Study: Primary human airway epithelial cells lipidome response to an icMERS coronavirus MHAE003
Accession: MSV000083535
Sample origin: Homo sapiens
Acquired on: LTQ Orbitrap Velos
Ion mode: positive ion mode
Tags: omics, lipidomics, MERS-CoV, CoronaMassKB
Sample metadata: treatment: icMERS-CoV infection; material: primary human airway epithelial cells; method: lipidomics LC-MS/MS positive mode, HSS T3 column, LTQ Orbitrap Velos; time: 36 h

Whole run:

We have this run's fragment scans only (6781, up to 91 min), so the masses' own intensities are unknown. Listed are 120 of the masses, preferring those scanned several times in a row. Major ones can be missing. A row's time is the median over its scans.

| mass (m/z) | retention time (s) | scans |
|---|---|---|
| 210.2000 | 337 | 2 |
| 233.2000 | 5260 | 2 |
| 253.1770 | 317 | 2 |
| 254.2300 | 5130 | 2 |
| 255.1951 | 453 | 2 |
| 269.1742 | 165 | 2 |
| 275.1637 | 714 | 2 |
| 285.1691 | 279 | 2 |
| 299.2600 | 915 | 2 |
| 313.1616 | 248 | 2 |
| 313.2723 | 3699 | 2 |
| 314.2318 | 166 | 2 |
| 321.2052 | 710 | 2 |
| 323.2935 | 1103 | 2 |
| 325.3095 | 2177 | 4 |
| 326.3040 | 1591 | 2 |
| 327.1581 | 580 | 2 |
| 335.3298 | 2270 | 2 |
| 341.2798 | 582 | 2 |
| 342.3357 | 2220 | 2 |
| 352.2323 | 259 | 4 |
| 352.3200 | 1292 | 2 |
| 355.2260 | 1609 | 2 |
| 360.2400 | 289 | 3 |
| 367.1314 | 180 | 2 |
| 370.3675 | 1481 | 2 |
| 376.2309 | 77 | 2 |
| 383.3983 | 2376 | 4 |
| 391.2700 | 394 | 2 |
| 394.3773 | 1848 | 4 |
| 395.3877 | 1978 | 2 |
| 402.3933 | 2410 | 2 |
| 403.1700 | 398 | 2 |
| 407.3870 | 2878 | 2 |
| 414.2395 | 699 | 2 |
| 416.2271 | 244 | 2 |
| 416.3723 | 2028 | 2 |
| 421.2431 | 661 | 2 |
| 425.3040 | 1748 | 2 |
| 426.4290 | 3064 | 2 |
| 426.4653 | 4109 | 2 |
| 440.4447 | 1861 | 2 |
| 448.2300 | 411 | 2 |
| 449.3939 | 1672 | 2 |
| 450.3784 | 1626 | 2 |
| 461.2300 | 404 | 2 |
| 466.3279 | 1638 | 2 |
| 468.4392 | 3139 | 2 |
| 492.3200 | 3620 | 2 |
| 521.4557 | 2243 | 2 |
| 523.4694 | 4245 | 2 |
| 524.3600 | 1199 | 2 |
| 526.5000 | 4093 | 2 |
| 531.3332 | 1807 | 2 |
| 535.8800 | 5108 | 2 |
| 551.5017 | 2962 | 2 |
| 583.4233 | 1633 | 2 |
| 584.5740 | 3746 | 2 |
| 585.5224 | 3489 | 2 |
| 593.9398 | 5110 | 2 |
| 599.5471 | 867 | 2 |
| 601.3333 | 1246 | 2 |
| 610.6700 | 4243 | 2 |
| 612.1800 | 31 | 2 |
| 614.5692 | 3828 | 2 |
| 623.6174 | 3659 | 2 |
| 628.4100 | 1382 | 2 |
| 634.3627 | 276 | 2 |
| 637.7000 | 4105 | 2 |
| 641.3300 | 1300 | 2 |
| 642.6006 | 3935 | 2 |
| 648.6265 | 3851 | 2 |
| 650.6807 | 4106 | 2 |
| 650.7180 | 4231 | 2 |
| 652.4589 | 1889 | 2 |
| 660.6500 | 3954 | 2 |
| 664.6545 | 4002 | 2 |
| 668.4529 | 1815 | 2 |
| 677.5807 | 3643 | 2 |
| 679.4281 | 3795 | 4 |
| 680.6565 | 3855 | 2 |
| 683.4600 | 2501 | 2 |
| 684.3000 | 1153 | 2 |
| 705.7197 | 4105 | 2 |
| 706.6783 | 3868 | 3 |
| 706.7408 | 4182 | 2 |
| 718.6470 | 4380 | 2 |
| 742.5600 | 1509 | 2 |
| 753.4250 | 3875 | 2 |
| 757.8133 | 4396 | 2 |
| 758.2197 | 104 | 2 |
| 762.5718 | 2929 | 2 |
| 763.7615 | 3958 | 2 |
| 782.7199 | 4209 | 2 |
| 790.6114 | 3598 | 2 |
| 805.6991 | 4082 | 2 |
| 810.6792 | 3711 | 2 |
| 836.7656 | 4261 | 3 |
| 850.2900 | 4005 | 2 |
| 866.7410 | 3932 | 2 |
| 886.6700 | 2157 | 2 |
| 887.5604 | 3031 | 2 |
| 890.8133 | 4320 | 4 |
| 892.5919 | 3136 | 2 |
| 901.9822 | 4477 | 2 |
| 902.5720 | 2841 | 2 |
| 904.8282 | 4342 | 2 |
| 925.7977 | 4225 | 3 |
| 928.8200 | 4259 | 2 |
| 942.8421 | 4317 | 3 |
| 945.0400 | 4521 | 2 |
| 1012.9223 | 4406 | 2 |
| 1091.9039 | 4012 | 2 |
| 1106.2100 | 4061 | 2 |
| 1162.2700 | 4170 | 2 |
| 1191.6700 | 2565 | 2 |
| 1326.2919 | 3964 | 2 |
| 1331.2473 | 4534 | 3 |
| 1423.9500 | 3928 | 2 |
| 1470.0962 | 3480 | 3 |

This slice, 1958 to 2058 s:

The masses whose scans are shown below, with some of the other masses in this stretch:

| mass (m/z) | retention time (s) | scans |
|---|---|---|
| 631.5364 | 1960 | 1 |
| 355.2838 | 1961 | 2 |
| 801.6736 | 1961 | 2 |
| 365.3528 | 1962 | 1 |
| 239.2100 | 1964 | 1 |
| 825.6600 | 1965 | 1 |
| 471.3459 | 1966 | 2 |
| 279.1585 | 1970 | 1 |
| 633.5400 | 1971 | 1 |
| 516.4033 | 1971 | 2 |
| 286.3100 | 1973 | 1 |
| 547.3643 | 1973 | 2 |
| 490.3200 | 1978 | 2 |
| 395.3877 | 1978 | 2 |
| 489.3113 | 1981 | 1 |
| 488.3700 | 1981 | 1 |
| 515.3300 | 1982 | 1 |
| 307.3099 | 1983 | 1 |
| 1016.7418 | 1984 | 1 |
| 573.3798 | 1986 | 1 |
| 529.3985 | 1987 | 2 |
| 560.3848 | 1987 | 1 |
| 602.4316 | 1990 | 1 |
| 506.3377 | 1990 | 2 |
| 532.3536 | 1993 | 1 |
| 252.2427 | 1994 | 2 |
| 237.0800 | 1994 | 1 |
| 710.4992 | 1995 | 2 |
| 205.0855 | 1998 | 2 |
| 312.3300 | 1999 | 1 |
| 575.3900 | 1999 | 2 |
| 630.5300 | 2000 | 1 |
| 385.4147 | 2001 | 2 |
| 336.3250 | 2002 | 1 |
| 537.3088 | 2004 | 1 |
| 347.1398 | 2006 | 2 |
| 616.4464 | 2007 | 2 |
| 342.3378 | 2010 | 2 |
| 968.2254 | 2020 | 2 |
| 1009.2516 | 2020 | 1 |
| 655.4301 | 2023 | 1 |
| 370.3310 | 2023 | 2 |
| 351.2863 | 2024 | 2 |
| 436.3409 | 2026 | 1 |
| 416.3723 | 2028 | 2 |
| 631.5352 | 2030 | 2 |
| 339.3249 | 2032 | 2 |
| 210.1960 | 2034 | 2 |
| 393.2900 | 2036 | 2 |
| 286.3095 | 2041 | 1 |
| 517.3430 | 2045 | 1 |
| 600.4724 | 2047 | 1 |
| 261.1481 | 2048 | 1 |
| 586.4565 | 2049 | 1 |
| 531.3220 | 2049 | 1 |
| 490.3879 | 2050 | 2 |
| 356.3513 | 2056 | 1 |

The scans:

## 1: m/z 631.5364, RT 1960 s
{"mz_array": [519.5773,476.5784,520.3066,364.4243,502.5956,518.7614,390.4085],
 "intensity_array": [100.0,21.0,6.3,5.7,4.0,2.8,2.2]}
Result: Reads as inorganic or metal-containing ion. A better scan would help confirm this. (p = 0.78)

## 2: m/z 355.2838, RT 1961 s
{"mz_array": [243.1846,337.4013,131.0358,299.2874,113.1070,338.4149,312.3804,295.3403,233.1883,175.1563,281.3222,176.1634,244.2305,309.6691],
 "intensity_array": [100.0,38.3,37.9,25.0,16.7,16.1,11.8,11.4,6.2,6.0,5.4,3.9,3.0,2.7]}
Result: Best ion formula, uncertain: C21H39O4+. A better scan would help confirm this. Some main peaks are unassigned, so the spectrum may be mixed.

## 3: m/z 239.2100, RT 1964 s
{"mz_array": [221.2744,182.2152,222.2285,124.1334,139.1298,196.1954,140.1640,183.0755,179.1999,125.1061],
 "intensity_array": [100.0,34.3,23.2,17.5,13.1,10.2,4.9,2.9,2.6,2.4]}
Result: Best ion formula, uncertain: C14H27N2O+. A better scan would help confirm this. Some main peaks are unassigned, so the spectrum may be mixed.

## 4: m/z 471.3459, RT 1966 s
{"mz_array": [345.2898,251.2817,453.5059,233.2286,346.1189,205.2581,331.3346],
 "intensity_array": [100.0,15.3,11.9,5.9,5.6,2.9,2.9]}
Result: Composition C30H47O4+; not identified further. A better scan would help confirm this. Some main peaks are unassigned, so the spectrum may be mixed.

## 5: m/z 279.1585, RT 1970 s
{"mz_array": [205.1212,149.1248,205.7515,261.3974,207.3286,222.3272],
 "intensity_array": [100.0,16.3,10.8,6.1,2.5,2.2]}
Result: C16H23O4+; most likely C16H22O4 as [M+H]+. No structure assigned. (p = 0.78).
Peak formulas, by exact mass: 205.1212 C13H17O2+ (loss of C3H6O2)

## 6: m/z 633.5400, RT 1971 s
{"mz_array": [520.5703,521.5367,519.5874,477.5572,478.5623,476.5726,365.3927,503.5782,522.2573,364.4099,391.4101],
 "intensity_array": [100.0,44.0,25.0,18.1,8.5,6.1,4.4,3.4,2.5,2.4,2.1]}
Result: Reads as inorganic or metal-containing ion. A better scan would help confirm this. (p = 0.78)

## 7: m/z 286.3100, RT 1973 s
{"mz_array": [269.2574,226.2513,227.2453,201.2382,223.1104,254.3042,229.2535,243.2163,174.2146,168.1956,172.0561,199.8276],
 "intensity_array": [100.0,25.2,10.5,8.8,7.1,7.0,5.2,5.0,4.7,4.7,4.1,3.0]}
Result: Best ion formula, uncertain: C18H40NO+. Some main peaks are unassigned, so the spectrum may be mixed.

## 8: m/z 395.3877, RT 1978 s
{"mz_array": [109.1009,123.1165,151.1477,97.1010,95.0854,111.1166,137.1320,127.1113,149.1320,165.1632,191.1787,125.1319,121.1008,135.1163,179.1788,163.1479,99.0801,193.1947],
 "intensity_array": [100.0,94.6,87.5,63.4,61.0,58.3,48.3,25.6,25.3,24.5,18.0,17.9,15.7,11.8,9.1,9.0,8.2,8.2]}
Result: C26H51O2+; most likely C26H50O2 as [M+H]+. No structure assigned. (p = 0.80).
Peak formulas, by exact mass: 95.0854 C7H11+; 97.1010 C7H13+; 99.0801 C6H11O+; 109.1009 C8H13+; 111.1166 C8H15+; 121.1008 C9H13+; 123.1165 C9H15+; 125.1319 C9H17+; 127.1113 C8H15O+; 135.1163 C10H15+; 137.1320 C10H17+; 149.1320 C11H17+; 151.1477 C11H19+; 163.1479 C12H19+; 165.1632 C12H21+; 179.1788 C13H23+; 191.1787 C14H23+; 193.1947 C14H25+

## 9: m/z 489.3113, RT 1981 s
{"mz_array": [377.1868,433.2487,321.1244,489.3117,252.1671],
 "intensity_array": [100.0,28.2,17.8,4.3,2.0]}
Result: C29H46O4P+; most likely C29H45O4P as [M+H]+. No structure assigned. (p = 0.92).
Candidates for C29H45O4P [M+H]+, with the chance of each: 0.20 bis(2,4-ditert-butylphenyl) methyl phosphate, COP(=O)(Oc1ccc(C(C)(C)C)cc1C(C)(C)C)Oc1ccc(C(C)(C)C)cc1C(C)(C)C; 0.80 other
Peak formulas, by exact mass: 321.1244 C17H22O4P+ (loss of C12H24); 377.1868 C21H30O4P+ (loss of C8H16); 433.2487 C25H38O4P+ (loss of C4H8); 489.3117 precursor

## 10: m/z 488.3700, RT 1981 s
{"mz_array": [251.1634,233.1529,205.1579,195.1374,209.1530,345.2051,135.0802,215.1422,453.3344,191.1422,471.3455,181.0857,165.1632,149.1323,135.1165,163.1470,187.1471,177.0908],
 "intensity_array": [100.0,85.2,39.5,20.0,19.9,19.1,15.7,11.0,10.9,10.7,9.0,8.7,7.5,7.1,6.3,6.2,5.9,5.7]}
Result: C30H50NO4+; most likely C30H46O4 as [M+NH4]+. No structure assigned. (p = 0.98).
Peak formulas, by exact mass: 135.0802 C9H11O+; 135.1165 C10H15+; 149.1323 C11H17+; 163.1470 C12H19+; 165.1632 C12H21+; 177.0908 C11H13O2+; 181.0857 C10H13O3+; 187.1471 C14H19+; 191.1422 C13H19O+; 195.1374 C12H19O2+; 205.1579 C14H21O+; 209.1530 C13H21O2+; 215.1422 C15H19O+; 233.1529 C15H21O2+; 251.1634 C15H23O3+; 345.2051 C21H29O4+ (loss of C9H21N); 453.3344 C30H45O3+ (loss of H2O + NH3); 471.3455 C30H47O4+ (loss of NH3)

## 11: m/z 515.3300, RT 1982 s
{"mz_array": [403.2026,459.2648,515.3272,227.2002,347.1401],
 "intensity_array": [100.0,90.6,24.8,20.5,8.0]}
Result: Best ion formula, uncertain: C31H48O4P+. A better scan would help confirm this. (p = 0.69).
Peak formulas, by exact mass: 347.1401 C19H24O4P+ (loss of C12H24); 403.2026 C23H32O4P+ (loss of C8H16); 459.2648 C27H40O4P+ (loss of C4H8); 515.3272 precursor

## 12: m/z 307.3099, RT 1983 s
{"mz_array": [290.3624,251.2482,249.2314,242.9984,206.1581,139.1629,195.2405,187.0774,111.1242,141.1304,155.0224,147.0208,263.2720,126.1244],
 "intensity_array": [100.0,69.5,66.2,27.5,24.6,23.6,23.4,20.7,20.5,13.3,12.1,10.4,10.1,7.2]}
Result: Best ion formula, uncertain: C20H39N2+. Some main peaks are unassigned, so the spectrum may be mixed.

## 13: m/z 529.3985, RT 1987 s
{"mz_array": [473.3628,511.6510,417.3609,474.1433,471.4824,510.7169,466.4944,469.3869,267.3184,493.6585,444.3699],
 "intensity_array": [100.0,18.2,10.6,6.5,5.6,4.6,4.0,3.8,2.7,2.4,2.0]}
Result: Best ion formula, uncertain: C32H53N2O4+. Another ion of the same compound would help confirm this. (p = 0.50).
Peak formulas, by exact mass: 417.3609 C27H47NO2+•; 473.3628 C30H49O4+ (loss of C2H4N2)

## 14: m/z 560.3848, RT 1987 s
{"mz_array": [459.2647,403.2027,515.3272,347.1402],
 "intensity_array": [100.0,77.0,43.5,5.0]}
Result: Candidate ion formulas, none certain: C33H55NO4P+, score 0.20. Mass differences fit C2H7N to 515.3272.

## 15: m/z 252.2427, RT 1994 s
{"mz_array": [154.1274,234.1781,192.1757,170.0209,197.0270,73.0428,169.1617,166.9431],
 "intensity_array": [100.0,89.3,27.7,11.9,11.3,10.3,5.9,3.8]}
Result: Composition C15H30N3+; not identified further. A better scan would help confirm this. Some main peaks are unassigned, so the spectrum may be mixed.

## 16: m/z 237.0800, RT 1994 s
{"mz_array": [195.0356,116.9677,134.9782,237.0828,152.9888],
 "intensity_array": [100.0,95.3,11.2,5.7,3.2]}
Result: Reads as inorganic or metal-containing ion. (p = 0.93)

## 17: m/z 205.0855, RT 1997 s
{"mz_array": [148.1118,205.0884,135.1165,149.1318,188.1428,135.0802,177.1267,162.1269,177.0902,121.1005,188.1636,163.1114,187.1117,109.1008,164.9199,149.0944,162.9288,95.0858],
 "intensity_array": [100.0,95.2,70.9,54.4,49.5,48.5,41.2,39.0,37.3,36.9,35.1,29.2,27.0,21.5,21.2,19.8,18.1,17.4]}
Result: Best ion formula, uncertain: C12H13O3+. This spectrum alone may not be enough to confirm it.

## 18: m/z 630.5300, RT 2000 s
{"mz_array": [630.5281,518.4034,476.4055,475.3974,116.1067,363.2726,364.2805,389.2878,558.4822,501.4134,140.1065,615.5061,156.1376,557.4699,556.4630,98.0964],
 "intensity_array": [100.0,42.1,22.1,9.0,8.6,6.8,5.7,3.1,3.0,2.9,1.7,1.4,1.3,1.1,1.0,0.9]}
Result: Candidate ion formulas, none certain: C36H72NO7+, score 0.47.

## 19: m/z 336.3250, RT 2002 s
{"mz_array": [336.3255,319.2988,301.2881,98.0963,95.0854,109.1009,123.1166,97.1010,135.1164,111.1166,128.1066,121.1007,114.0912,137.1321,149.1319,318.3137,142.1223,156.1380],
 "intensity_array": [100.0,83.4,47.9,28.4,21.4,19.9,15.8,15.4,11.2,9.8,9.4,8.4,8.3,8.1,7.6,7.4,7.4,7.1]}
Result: Tentatively the lipid FA 22:2 amide (C22H41NO, [M+H]+). (p = 0.75).
Peak formulas, by exact mass: 95.0854 C7H11+; 97.1010 C7H13+; 98.0963 C6H12N+; 109.1009 C8H13+; 111.1166 C8H15+; 114.0912 C6H12NO+; 121.1007 C9H13+; 123.1166 C9H15+; 128.1066 C7H14NO+; 135.1164 C10H15+; 137.1321 C10H17+ (loss of C12H25NO); 142.1223 C8H16NO+ (loss of C14H26); 149.1319 C11H17+ (loss of C11H25NO); 156.1380 C9H18NO+ (loss of C13H24); 301.2881 C22H37+ (loss of H2O + NH3); 318.3137 C22H40N+ (loss of H2O); 319.2988 C22H39O+ (loss of NH3); 336.3255 precursor

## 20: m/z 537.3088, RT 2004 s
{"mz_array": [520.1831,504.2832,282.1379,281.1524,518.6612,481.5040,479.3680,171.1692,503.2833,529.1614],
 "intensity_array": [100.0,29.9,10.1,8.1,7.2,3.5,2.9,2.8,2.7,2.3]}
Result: Reads as siloxane background ion. A better scan would help confirm this. (p = 0.93)

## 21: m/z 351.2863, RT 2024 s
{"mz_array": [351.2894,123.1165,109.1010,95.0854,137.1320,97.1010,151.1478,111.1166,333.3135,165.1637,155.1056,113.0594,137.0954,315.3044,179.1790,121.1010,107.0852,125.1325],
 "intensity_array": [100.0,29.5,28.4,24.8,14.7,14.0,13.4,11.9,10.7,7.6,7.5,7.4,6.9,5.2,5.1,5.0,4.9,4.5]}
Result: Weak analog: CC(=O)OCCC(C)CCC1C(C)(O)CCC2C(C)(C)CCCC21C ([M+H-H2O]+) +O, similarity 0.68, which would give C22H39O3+. Candidate ion formulas, none certain: C22H39O3+, score 0.27. Small ions: 151.1478 C11H19+, 137.1320 C10H17+, 125.1325 C9H17+, 123.1165 C9H15+, 121.1010 C9H13+, 111.1166 C8H15+, 109.1010 C8H13+, 107.0852 C8H11+, 97.1010 C7H13+, 95.0854 C7H11+.

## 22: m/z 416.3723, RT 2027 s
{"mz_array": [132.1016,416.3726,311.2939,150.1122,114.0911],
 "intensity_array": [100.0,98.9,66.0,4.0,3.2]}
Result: Tentatively CCCCCCCCCCCCCCCCCC(=O)OCCN(CCO)CCO or a related isomer (C24H49NO4, [M+H]+). (p = 0.64). Likely class: Fatty Acyls.
Peak formulas, by exact mass: 132.1016 C6H14NO2+; 150.1122 C6H16NO3+; 311.2939 C20H39O2+ (loss of C4H11NO2); 416.3726 precursor

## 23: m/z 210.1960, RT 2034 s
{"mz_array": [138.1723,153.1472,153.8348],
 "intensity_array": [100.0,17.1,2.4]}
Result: Composition C12H24N3+; not identified further. A better scan would help confirm this. Some main peaks are unassigned, so the spectrum may be mixed.

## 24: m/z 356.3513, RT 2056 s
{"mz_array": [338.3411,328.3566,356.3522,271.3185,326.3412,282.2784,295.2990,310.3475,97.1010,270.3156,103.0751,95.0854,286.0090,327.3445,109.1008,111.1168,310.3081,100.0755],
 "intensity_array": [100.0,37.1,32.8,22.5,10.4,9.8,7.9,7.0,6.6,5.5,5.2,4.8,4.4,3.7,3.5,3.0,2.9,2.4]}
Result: C22H46NO2+; most likely C22H45NO2 as [M+H]+. No structure assigned. (p = 0.94).
Candidates for C22H45NO2 [M+H]+, with the chance of each: 0.05 3-hydroxy-N-octadecylbutanamide, CCCCCCCCCCCCCCCCCCNC(=O)CC(C)O; 0.05 Arachidoyl Ethanolamide, CCCCCCCCCCCCCCCCCCCC(=O)NCCO; 0.90 other
Peak formulas, by exact mass: 95.0854 C7H11+; 97.1010 C7H13+; 103.0751 C5H11O2+; 270.3156 C18H40N+ (loss of C4H6O2); 282.2784 C18H36NO+ (loss of C4H10O); 295.2990 C20H39O+ (loss of C2H7NO); 310.3475 C21H44N+ (loss of CH2O2); 326.3412 C21H44NO+ (loss of CH2O); 328.3566 C21H46NO+ (loss of CO); 338.3411 C22H44NO+ (loss of H2O); 356.3522 precursor

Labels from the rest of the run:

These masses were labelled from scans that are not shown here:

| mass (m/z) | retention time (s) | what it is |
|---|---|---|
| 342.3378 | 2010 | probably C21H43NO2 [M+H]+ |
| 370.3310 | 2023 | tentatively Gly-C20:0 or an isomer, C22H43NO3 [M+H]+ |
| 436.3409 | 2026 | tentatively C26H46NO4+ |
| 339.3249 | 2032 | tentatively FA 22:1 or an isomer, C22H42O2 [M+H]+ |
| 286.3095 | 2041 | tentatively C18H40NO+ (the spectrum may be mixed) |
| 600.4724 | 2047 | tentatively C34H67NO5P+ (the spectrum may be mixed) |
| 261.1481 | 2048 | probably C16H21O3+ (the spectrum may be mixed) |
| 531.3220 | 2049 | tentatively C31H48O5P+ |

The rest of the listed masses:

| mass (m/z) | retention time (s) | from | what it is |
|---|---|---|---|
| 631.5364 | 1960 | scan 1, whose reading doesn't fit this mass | unlabelled |
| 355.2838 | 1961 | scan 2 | tentatively C21H39O4+ (the spectrum may be mixed) |
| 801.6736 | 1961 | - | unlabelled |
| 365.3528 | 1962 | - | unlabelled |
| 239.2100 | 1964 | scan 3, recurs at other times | tentatively C14H27N2O+ (the spectrum may be mixed) (perhaps background, or a peak's tail) |
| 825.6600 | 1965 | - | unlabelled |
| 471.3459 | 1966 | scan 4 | probably C30H47O4+ (the spectrum may be mixed) |
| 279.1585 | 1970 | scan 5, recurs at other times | probably C16H22O4 [M+H]+ (perhaps background, or a peak's tail) |
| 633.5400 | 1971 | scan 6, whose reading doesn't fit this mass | unlabelled |
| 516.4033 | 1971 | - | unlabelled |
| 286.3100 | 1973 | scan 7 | tentatively C18H40NO+ (the spectrum may be mixed) |
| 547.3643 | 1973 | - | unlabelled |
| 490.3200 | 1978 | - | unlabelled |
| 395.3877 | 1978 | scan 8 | probably C26H50O2 [M+H]+ |
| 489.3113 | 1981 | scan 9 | probably C29H45O4P [M+H]+ |
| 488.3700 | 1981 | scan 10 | probably C30H46O4 [M+NH4]+ |
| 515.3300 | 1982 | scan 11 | tentatively C31H48O4P+ |
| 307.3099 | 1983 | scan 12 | tentatively C20H39N2+ (the spectrum may be mixed) |
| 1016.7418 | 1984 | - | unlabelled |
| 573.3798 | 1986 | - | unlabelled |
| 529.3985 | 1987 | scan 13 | tentatively C32H53N2O4+ |
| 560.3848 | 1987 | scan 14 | unlabelled |
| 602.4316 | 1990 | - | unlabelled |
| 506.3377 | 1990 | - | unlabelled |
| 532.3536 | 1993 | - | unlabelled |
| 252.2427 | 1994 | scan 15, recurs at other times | probably C15H30N3+ (the spectrum may be mixed) (perhaps background, or a peak's tail) |
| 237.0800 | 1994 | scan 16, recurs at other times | probably an inorganic or metal-containing ion (perhaps background, or a peak's tail) |
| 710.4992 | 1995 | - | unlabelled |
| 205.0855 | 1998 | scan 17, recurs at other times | tentatively C12H13O3+ (perhaps background, or a peak's tail) |
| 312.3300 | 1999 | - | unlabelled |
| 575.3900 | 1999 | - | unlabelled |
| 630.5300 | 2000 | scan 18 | unlabelled |
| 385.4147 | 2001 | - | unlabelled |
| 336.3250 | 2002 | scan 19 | tentatively FA 22:2 amide, C22H41NO [M+H]+, usually a lab contaminant |
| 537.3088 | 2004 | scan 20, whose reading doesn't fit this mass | unlabelled |
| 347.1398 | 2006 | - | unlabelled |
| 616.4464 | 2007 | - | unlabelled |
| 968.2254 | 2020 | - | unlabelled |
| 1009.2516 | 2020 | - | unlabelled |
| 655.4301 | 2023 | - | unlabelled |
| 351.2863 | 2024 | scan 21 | unlabelled |
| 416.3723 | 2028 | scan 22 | tentatively CCCCCCCCCCCCCCCCCC(=O)OCCN(CCO)CCO or an isomer, C24H49NO4 [M+H]+, usually a lab contaminant |
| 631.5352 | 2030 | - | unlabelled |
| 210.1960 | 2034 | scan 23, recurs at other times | probably C12H24N3+ (the spectrum may be mixed) (perhaps background, or a peak's tail) |
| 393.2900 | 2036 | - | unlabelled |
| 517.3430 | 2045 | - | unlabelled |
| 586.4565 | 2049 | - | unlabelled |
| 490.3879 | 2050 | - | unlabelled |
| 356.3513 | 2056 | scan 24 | probably C22H45NO2 [M+H]+ |